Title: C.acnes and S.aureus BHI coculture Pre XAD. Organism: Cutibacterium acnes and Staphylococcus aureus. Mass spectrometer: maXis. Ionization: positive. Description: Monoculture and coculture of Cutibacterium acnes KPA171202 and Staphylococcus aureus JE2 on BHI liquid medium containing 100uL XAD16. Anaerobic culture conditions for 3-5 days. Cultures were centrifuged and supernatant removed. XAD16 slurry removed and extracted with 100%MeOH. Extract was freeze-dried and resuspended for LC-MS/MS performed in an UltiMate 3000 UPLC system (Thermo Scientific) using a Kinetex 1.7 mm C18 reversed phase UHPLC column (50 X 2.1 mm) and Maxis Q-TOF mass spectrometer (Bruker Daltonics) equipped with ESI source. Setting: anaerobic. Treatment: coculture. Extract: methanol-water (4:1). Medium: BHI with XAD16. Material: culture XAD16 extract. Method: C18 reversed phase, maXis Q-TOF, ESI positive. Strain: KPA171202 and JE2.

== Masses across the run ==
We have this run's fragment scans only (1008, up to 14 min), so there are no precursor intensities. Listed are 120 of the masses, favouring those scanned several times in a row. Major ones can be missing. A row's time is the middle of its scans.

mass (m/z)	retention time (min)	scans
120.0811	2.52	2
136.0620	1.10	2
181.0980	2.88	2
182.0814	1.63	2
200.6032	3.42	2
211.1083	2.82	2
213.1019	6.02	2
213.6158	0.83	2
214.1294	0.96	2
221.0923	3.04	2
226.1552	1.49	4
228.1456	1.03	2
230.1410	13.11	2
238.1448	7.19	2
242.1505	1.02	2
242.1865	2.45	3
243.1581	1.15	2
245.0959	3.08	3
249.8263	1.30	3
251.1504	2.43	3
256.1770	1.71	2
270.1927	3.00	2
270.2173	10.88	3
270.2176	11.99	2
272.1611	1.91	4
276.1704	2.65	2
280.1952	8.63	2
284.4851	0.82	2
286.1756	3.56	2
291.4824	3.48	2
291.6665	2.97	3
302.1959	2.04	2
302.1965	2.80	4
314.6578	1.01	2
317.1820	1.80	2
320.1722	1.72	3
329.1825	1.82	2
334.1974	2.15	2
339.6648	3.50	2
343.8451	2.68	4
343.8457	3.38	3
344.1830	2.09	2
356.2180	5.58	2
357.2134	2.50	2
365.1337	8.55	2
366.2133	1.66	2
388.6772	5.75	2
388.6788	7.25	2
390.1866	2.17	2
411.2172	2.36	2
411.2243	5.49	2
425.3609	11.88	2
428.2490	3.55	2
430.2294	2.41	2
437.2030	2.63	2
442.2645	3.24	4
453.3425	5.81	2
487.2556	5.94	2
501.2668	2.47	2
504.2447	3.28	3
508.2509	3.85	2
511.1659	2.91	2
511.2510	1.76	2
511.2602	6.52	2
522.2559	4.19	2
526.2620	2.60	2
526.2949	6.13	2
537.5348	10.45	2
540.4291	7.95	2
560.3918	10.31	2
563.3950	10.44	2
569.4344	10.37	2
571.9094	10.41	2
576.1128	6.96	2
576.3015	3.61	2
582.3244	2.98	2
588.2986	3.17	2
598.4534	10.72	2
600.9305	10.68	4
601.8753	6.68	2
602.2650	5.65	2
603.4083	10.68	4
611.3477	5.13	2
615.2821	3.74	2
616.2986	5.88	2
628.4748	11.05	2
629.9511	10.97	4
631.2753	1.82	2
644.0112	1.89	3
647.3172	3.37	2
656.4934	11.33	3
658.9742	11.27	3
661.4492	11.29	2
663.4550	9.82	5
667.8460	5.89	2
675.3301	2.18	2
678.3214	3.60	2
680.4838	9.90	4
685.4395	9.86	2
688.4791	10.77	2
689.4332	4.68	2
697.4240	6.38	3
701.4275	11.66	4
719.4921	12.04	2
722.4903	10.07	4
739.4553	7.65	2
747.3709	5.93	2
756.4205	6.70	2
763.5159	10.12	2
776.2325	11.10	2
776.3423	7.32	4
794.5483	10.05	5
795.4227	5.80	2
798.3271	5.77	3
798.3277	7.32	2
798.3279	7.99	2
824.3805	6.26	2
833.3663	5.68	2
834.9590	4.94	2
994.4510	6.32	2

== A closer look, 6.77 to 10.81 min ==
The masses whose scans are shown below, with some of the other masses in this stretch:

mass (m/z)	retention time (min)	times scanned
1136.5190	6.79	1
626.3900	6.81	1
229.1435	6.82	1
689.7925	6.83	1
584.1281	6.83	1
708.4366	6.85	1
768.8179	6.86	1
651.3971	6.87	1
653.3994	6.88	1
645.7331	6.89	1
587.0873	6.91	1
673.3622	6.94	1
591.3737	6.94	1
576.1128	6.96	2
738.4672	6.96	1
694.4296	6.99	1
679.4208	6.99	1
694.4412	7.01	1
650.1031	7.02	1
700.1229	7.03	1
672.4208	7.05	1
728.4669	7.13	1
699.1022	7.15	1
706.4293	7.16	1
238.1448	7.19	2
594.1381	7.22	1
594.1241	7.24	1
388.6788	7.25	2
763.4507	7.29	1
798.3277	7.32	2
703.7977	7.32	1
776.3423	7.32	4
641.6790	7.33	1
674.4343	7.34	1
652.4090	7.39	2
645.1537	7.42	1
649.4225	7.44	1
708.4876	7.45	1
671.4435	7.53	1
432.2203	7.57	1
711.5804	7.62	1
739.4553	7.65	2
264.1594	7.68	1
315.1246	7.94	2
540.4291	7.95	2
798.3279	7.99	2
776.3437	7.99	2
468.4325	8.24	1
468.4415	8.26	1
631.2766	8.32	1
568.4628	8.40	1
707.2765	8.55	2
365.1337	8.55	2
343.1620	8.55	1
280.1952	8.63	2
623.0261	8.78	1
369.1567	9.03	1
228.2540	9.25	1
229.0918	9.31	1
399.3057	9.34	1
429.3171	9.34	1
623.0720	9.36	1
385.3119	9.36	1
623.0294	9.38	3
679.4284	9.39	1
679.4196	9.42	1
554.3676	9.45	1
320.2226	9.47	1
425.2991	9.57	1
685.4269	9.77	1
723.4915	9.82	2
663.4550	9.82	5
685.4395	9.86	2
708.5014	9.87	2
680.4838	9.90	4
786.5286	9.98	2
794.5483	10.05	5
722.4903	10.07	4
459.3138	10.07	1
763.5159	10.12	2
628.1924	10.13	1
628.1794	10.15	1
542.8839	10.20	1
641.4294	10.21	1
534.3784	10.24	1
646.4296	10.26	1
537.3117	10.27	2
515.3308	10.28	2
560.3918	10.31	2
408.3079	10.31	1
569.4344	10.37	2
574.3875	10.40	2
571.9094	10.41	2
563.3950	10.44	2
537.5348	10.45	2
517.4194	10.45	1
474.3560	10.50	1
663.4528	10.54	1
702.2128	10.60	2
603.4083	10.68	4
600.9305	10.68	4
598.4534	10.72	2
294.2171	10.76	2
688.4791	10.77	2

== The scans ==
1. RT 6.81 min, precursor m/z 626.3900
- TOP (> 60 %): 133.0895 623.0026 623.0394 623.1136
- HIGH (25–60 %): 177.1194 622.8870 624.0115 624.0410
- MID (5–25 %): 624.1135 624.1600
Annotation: Not annotated.

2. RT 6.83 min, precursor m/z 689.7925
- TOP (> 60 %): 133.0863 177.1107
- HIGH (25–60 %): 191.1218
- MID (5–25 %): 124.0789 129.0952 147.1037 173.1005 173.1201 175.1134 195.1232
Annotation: By mass alone: 133.0863 C6H13O3+. Commonly read as 133.0863 (polyethylene glycol unit), though other structures fit.

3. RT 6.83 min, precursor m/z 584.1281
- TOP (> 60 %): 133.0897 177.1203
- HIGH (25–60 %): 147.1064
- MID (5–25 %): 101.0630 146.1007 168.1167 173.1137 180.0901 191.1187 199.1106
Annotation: No annotation.

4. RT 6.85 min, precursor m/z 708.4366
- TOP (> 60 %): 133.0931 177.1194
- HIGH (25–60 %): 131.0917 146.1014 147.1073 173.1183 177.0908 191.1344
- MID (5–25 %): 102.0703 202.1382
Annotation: By mass alone: 173.1183 C9H17O3+.

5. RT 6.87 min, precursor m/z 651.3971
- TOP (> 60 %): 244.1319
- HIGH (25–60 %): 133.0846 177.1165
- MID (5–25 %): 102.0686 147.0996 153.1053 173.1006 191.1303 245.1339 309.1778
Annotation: No confident match or formula.

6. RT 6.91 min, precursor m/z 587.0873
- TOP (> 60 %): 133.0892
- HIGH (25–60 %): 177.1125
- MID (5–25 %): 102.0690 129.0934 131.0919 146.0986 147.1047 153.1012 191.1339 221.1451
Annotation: No confident match or formula.

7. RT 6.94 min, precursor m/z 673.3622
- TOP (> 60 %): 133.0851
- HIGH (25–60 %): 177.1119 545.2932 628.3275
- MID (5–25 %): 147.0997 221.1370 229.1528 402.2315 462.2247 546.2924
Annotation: Unassigned.

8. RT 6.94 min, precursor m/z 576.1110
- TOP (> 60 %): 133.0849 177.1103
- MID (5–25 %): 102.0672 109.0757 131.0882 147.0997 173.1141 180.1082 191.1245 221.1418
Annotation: By mass alone: 109.0757 C6H9N2+.

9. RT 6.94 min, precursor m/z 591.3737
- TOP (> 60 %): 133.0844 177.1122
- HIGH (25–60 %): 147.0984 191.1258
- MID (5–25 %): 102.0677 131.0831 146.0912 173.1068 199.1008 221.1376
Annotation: By mass alone: 173.1068 C11H13N2+.

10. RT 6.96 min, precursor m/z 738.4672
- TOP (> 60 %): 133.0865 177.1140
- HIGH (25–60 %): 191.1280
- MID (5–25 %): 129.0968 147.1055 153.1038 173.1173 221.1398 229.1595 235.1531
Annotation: By mass alone: 133.0865 C6H13O3+. Commonly read as 133.0865 (polyethylene glycol unit), though other structures fit.

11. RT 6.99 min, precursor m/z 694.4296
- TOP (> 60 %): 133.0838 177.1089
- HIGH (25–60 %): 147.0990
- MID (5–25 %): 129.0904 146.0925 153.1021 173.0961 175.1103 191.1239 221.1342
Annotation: By mass alone: 146.0925 C5H12N3O2+.

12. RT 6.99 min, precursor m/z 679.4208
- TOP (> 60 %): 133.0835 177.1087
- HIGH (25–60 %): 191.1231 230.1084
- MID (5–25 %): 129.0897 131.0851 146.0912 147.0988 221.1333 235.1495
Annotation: By mass alone: 131.0851 C10H11+.

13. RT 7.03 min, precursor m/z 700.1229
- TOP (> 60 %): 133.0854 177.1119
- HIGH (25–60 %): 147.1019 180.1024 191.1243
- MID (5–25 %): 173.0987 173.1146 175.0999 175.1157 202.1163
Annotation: By mass alone: 147.1019 C7H15O3+.

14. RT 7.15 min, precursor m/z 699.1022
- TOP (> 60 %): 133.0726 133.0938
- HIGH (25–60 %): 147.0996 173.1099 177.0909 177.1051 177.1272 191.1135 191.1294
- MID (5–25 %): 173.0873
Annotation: No annotation.

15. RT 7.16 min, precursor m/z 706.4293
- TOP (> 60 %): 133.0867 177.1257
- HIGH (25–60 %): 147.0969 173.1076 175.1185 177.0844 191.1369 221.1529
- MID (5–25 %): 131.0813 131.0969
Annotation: By mass alone: 173.1076 C11H13N2+, 133.0867 C6H13O3+, 131.0813 C5H11N2O2+. Commonly read as 133.0867 (polyethylene glycol unit), though other structures fit.

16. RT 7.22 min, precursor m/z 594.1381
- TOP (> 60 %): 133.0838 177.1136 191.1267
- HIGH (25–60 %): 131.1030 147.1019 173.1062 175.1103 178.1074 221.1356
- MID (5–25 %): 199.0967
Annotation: By mass alone: 147.1019 C7H15O3+.

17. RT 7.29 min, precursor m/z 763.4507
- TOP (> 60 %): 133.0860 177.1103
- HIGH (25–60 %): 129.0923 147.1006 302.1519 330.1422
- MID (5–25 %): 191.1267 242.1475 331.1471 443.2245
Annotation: By mass alone: 133.0860 C6H13O3+. Commonly read as 133.0860 (polyethylene glycol unit), though other structures fit.

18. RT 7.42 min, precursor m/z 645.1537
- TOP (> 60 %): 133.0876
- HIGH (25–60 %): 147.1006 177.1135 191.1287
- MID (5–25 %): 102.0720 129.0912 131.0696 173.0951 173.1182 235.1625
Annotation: By mass alone: 173.1182 C9H17O3+, 129.0912 C7H13O2+.

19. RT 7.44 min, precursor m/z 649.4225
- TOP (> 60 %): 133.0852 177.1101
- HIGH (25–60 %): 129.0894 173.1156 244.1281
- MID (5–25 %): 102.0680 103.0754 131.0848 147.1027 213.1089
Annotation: By mass alone: 131.0848 C10H11+, 103.0754 C5H11O2+.

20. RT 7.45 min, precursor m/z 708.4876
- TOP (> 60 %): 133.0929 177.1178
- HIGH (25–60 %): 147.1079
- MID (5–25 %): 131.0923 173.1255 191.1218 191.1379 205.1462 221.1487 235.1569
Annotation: No confident match or formula.

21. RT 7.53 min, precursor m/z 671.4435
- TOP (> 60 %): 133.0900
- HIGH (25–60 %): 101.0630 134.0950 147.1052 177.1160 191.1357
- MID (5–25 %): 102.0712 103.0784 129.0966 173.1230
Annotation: Unassigned.

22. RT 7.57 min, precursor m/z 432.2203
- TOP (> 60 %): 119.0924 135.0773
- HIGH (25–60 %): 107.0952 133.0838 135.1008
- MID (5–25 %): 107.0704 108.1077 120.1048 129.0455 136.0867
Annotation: By mass alone: 136.0867 C7H10N3+, 107.0704 C4H11O3+.

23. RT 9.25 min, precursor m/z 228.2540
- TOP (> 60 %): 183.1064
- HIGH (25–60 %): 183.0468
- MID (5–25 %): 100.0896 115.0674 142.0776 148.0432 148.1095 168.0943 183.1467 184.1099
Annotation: Not annotated.

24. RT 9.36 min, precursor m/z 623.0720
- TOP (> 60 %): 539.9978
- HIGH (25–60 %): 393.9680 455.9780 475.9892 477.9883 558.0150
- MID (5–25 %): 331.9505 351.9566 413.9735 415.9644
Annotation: Reads as inorganic or metal-containing ion.

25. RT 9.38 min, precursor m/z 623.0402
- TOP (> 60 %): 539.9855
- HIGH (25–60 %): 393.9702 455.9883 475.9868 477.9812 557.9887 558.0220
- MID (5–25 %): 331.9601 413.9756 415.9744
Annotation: Reads as inorganic or metal-containing ion.

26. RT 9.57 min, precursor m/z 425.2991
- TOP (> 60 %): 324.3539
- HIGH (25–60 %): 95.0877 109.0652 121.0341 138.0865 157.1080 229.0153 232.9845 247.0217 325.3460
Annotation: By mass alone: 157.1080 C6H13N4O+, 109.0652 C7H9O+.

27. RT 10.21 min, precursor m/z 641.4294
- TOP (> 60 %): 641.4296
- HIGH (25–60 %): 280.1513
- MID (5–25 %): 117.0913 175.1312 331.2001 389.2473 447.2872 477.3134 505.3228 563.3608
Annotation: By mass alone: 117.0913 C6H13O2+.

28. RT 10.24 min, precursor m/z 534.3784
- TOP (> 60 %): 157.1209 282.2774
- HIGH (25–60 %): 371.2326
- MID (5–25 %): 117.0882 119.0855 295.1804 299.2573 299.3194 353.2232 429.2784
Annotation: By mass alone: 119.0855 C9H11+.

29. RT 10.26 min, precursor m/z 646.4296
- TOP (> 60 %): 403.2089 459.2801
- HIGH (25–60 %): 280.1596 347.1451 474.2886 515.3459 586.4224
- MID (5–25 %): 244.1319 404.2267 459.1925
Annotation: Likely formula C35H61NO8 ([M+Na]+, ion C35H61NNaO8+). This scan alone may not settle the call.
Peak formulas, by exact mass:
- 244.1319: C13H19NNaO2+
- 403.2089: C21H32NaO6+
- 586.4224: C34H59NaO6+•

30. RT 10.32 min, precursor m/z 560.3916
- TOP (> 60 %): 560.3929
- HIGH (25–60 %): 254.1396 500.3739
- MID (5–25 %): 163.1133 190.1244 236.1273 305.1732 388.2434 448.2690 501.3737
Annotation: Likely formula C31H55NO6 ([M+Na]+, ion C31H55NNaO6+).
Peak formulas, by exact mass:
- 236.1273: C13H18NO3+
- 254.1396: C13H20NO4+
- 305.1732: C16H26NaO4+
- 448.2690: C23H39NNaO6+ loss of C8H16
- 560.3929: C31H55NNaO6+ (precursor)

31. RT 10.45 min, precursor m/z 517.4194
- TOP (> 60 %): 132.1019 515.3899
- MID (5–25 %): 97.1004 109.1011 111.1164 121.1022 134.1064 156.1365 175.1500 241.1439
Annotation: By mass alone: 111.1164 C8H15+, 109.1011 C8H13+, 97.1004 C7H13+.

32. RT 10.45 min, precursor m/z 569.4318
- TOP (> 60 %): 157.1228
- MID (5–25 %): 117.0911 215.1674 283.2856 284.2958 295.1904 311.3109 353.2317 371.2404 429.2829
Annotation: By mass alone: 157.1228 C9H17O2+, 117.0911 C6H13O2+.

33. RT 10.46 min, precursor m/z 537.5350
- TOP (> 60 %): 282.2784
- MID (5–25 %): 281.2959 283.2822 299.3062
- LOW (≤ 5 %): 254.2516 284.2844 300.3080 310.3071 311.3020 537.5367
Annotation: [M+H]+ of C34H68N2O2; a weak lead is N-[2-(hexadecanoylamino)ethyl]hexadecanamide, CCCCCCCCCCCCCCCC(=O)NCCNC(=O)CCCCCCCCCCCCCCC or something close to it. Likely class: Fatty Acyls.
Peak formulas, by exact mass:
- 281.2959: C18H37N2+
- 282.2784: C18H36NO+
- 299.3062: C18H39N2O+
- 537.5367: C34H69N2O2+ (precursor)

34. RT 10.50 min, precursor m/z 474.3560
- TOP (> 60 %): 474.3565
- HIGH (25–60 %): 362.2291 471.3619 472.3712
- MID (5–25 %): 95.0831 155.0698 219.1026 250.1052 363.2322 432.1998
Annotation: Ion formula probably C29H48NO4+. This scan alone may not settle the call.

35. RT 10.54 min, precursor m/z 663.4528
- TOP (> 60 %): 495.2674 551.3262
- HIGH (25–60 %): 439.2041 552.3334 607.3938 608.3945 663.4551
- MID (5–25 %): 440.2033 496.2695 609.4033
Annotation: Likely Tris(2,4-di-tert-butylphenyl)phosphate, CC(C)(C)c1ccc(OP(=O)(Oc2ccc(C(C)(C)C)cc2C(C)(C)C)Oc2ccc(C(C)(C)C)cc2C(C)(C)C)c(C(C)(C)C)c1 (C42H63O4P, [M+H]+). Likely class: Organic phosphoric acids and derivatives.
Peak formulas, by exact mass:
- 439.2041: C26H32O4P+
- 495.2674: C30H40O4P+ loss of C12H24
- 551.3262: C34H48O4P+ loss of C8H16
- 607.3938: C38H56O4P+ loss of C4H8
- 663.4551: C42H64O4P+ (precursor)
Ranked candidates for C42H63O4P [M+H]+:
- Tris(2,4-di-tert-butylphenyl)phosphate, CC(C)(C)c1ccc(OP(=O)(Oc2ccc(C(C)(C)C)cc2C(C)(C)C)Oc2ccc(C(C)(C)C)cc2C(C)(C)C)c(C(C)(C)C)c1 0.81
- something else 0.19

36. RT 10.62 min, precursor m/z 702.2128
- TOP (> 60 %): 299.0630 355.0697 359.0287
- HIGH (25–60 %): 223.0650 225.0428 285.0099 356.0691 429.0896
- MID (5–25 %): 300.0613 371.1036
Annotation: Reads as siloxane background ion.

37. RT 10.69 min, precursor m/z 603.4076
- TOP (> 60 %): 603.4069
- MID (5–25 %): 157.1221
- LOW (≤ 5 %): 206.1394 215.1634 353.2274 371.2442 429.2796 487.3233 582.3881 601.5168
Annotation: Likely formula C30H60O10 ([M+Na]+, ion C30H60NaO10+). This scan alone may not settle the call.
Peak formulas, by exact mass:
- 157.1221: C9H17O2+
- 215.1634: C12H23O3+
- 487.3233: C24H48NaO8+ loss of C6H12O2
- 603.4069: C30H60NaO10+ (precursor)

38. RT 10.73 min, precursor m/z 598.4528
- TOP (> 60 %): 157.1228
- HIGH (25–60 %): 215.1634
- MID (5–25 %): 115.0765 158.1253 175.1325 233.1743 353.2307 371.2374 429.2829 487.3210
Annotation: Elutes with scan 37, and the two masses fit one molecule, C30H60O10, as [M+Na]+ there and [M+NH4]+ here. The ion is then C30H64NO10+.
Peak formulas, by exact mass:
- 115.0765: C6H11O2+
- 157.1228: C9H17O2+
- 175.1325: C9H19O3+
- 215.1634: C12H23O3+
- 233.1743: C12H25O4+

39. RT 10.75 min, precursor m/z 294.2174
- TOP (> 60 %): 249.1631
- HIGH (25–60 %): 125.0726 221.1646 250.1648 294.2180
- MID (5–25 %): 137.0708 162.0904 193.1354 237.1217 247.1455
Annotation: Ion formula probably C16H28N3O2+. This scan alone may not settle the call. Some main peaks are unassigned, so the spectrum may be mixed.

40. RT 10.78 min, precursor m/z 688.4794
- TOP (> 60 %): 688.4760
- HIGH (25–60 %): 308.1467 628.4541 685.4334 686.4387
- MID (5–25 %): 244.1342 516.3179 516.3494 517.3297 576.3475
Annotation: Ion formula probably C40H66NO8+. This scan alone may not settle the call.

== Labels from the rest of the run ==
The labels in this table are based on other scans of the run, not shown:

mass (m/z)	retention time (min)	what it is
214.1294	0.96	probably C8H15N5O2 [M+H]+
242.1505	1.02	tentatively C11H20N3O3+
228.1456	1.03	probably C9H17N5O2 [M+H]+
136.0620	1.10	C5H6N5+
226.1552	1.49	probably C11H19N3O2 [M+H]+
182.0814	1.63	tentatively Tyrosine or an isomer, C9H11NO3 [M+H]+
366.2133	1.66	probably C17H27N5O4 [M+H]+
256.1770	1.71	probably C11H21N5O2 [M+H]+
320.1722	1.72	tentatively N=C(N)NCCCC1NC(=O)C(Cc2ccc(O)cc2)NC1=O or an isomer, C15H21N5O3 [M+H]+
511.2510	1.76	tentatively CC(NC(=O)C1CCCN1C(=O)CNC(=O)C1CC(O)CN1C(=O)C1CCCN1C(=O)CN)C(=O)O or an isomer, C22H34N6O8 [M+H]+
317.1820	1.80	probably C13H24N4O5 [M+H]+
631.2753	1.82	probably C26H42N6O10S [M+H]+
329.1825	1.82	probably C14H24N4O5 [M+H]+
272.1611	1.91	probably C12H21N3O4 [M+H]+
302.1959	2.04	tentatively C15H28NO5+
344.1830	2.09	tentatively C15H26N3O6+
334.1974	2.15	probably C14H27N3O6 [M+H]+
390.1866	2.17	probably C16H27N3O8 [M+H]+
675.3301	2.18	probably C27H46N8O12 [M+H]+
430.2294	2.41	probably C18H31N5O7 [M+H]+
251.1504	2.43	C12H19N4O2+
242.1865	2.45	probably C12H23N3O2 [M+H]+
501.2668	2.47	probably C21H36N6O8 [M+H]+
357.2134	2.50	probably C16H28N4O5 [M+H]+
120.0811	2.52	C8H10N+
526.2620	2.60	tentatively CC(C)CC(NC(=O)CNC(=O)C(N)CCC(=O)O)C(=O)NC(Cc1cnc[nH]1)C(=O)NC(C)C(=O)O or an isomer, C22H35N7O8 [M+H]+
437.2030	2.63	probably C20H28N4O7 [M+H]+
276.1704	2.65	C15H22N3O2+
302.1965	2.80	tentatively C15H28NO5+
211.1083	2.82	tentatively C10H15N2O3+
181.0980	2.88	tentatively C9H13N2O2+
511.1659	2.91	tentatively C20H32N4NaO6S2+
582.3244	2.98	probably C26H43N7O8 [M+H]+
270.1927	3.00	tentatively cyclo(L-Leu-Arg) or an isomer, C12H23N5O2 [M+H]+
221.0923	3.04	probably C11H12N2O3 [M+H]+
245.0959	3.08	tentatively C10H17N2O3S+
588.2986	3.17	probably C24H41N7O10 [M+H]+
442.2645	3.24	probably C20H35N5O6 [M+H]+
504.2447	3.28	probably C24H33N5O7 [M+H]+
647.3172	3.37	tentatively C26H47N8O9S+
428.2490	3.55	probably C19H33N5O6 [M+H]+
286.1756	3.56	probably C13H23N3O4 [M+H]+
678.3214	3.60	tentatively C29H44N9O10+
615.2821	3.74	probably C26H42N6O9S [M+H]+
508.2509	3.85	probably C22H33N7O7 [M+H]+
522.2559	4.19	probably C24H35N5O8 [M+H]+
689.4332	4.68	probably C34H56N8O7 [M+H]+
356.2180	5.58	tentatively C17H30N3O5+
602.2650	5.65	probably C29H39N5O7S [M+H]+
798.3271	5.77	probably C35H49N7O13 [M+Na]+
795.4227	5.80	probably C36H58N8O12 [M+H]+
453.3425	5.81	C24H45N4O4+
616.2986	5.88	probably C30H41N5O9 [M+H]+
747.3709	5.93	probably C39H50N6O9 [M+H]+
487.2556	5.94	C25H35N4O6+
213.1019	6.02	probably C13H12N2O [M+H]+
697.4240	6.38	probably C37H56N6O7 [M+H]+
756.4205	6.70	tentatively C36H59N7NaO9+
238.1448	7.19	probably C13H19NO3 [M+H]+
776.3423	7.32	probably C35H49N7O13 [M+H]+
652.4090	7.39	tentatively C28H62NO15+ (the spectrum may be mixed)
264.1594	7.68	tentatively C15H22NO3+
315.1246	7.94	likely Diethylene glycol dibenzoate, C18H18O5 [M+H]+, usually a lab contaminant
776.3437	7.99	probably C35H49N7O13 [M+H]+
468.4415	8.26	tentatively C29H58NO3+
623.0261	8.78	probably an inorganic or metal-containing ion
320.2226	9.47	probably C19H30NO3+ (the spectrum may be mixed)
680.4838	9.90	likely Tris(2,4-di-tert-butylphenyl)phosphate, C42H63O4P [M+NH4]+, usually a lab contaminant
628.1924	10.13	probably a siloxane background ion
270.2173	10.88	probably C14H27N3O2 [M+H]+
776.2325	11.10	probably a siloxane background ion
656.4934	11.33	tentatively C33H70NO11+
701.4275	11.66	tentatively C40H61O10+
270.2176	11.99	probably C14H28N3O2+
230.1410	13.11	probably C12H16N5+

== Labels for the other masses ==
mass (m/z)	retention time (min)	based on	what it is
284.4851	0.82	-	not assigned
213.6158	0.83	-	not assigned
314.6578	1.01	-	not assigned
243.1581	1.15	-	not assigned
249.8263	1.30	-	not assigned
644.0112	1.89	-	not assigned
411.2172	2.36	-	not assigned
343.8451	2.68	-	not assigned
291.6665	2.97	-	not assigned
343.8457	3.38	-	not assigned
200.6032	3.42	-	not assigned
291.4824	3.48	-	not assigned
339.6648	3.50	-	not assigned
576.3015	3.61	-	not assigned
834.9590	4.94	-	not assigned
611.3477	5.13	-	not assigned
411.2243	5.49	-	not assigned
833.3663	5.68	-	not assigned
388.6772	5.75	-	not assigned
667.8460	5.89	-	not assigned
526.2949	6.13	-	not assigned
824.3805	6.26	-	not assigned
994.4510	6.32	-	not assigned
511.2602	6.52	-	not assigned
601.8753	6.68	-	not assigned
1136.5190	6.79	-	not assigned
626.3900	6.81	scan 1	not assigned
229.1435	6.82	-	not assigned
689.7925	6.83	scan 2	not assigned
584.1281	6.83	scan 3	not assigned
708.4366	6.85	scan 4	not assigned
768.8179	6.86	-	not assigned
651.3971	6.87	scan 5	not assigned
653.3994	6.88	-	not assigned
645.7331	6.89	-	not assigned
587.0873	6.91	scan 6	not assigned
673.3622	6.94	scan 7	not assigned
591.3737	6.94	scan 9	not assigned
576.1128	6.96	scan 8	not assigned
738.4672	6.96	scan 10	not assigned
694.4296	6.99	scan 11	not assigned
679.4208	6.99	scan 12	not assigned
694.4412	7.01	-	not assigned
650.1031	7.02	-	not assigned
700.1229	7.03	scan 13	not assigned
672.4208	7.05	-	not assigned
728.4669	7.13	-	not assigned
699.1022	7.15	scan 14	not assigned
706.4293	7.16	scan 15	not assigned
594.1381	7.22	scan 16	not assigned
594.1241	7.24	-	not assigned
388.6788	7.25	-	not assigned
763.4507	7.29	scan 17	not assigned
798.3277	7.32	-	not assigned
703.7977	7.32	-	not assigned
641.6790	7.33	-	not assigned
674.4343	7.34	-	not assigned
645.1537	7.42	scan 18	not assigned
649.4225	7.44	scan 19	not assigned
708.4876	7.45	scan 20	not assigned
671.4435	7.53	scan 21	not assigned
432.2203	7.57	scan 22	not assigned
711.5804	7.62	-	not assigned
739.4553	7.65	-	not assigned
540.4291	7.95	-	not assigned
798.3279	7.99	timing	probably [M+Na]+ of the molecule that gives 776.3437 (C35H49N7O13)
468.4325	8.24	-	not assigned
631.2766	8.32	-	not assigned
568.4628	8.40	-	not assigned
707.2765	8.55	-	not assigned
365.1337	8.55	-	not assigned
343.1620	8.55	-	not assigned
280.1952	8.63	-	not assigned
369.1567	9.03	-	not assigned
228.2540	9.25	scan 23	not assigned
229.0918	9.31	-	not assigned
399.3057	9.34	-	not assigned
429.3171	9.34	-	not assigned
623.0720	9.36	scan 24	probably an inorganic or metal-containing ion
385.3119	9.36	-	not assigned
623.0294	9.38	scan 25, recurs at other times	probably an inorganic or metal-containing ion (perhaps background, or a peak's tail)
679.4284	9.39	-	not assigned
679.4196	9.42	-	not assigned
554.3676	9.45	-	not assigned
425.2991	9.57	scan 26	not assigned
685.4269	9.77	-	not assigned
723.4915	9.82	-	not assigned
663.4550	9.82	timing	probably [M+H]+ of the molecule that gives 680.4838 (likely Tris(2,4-di-tert-butylphenyl)phosphate), usually a lab contaminant
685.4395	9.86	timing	probably [M+Na]+ of the molecule that gives 680.4838 (likely Tris(2,4-di-tert-butylphenyl)phosphate), usually a lab contaminant
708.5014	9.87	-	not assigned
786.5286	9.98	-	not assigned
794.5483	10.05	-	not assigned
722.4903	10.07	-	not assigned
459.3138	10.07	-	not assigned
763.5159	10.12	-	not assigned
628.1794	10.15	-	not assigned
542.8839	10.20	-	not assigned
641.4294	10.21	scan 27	not assigned
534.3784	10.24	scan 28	not assigned
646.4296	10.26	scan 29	probably C35H61NO8 [M+Na]+
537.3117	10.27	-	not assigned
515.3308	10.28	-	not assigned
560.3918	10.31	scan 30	probably C31H55NO6 [M+Na]+
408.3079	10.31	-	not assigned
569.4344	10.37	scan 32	not assigned
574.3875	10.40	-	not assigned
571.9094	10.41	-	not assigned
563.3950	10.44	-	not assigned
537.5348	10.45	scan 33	tentatively N-[2-(hexadecanoylamino)ethyl]hexadecanamide or an isomer, C34H68N2O2 [M+H]+, usually a lab contaminant
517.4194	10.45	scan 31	not assigned
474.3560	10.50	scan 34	tentatively C29H48NO4+
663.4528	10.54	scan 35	likely Tris(2,4-di-tert-butylphenyl)phosphate, C42H63O4P [M+H]+, usually a lab contaminant
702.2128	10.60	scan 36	probably a siloxane background ion
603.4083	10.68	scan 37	probably C30H60O10 [M+Na]+
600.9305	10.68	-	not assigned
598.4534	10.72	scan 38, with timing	probably [M+NH4]+ of the molecule that gives 603.4083 (C30H60O10)
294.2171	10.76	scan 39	tentatively C16H28N3O2+ (the spectrum may be mixed)
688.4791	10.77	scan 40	tentatively C40H66NO8+
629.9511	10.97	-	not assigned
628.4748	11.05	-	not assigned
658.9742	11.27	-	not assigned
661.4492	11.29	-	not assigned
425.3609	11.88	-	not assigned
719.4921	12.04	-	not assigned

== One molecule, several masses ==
- At 7.99 min, 2 masses probably come from one molecule, C35H49N7O13: 776.3437 [M+H]+ and 798.3279 [M+Na]+.
- At 9.90 min, 3 masses probably come from one molecule, likely Tris(2,4-di-tert-butylphenyl)phosphate (C42H63O4P), usually a lab contaminant: 680.4838 [M+NH4]+, 663.4550 [M+H]+ and 685.4395 [M+Na]+.
- At 10.68 min, 2 masses probably come from one molecule, C30H60O10: 603.4083 [M+Na]+ and 598.4534 [M+NH4]+.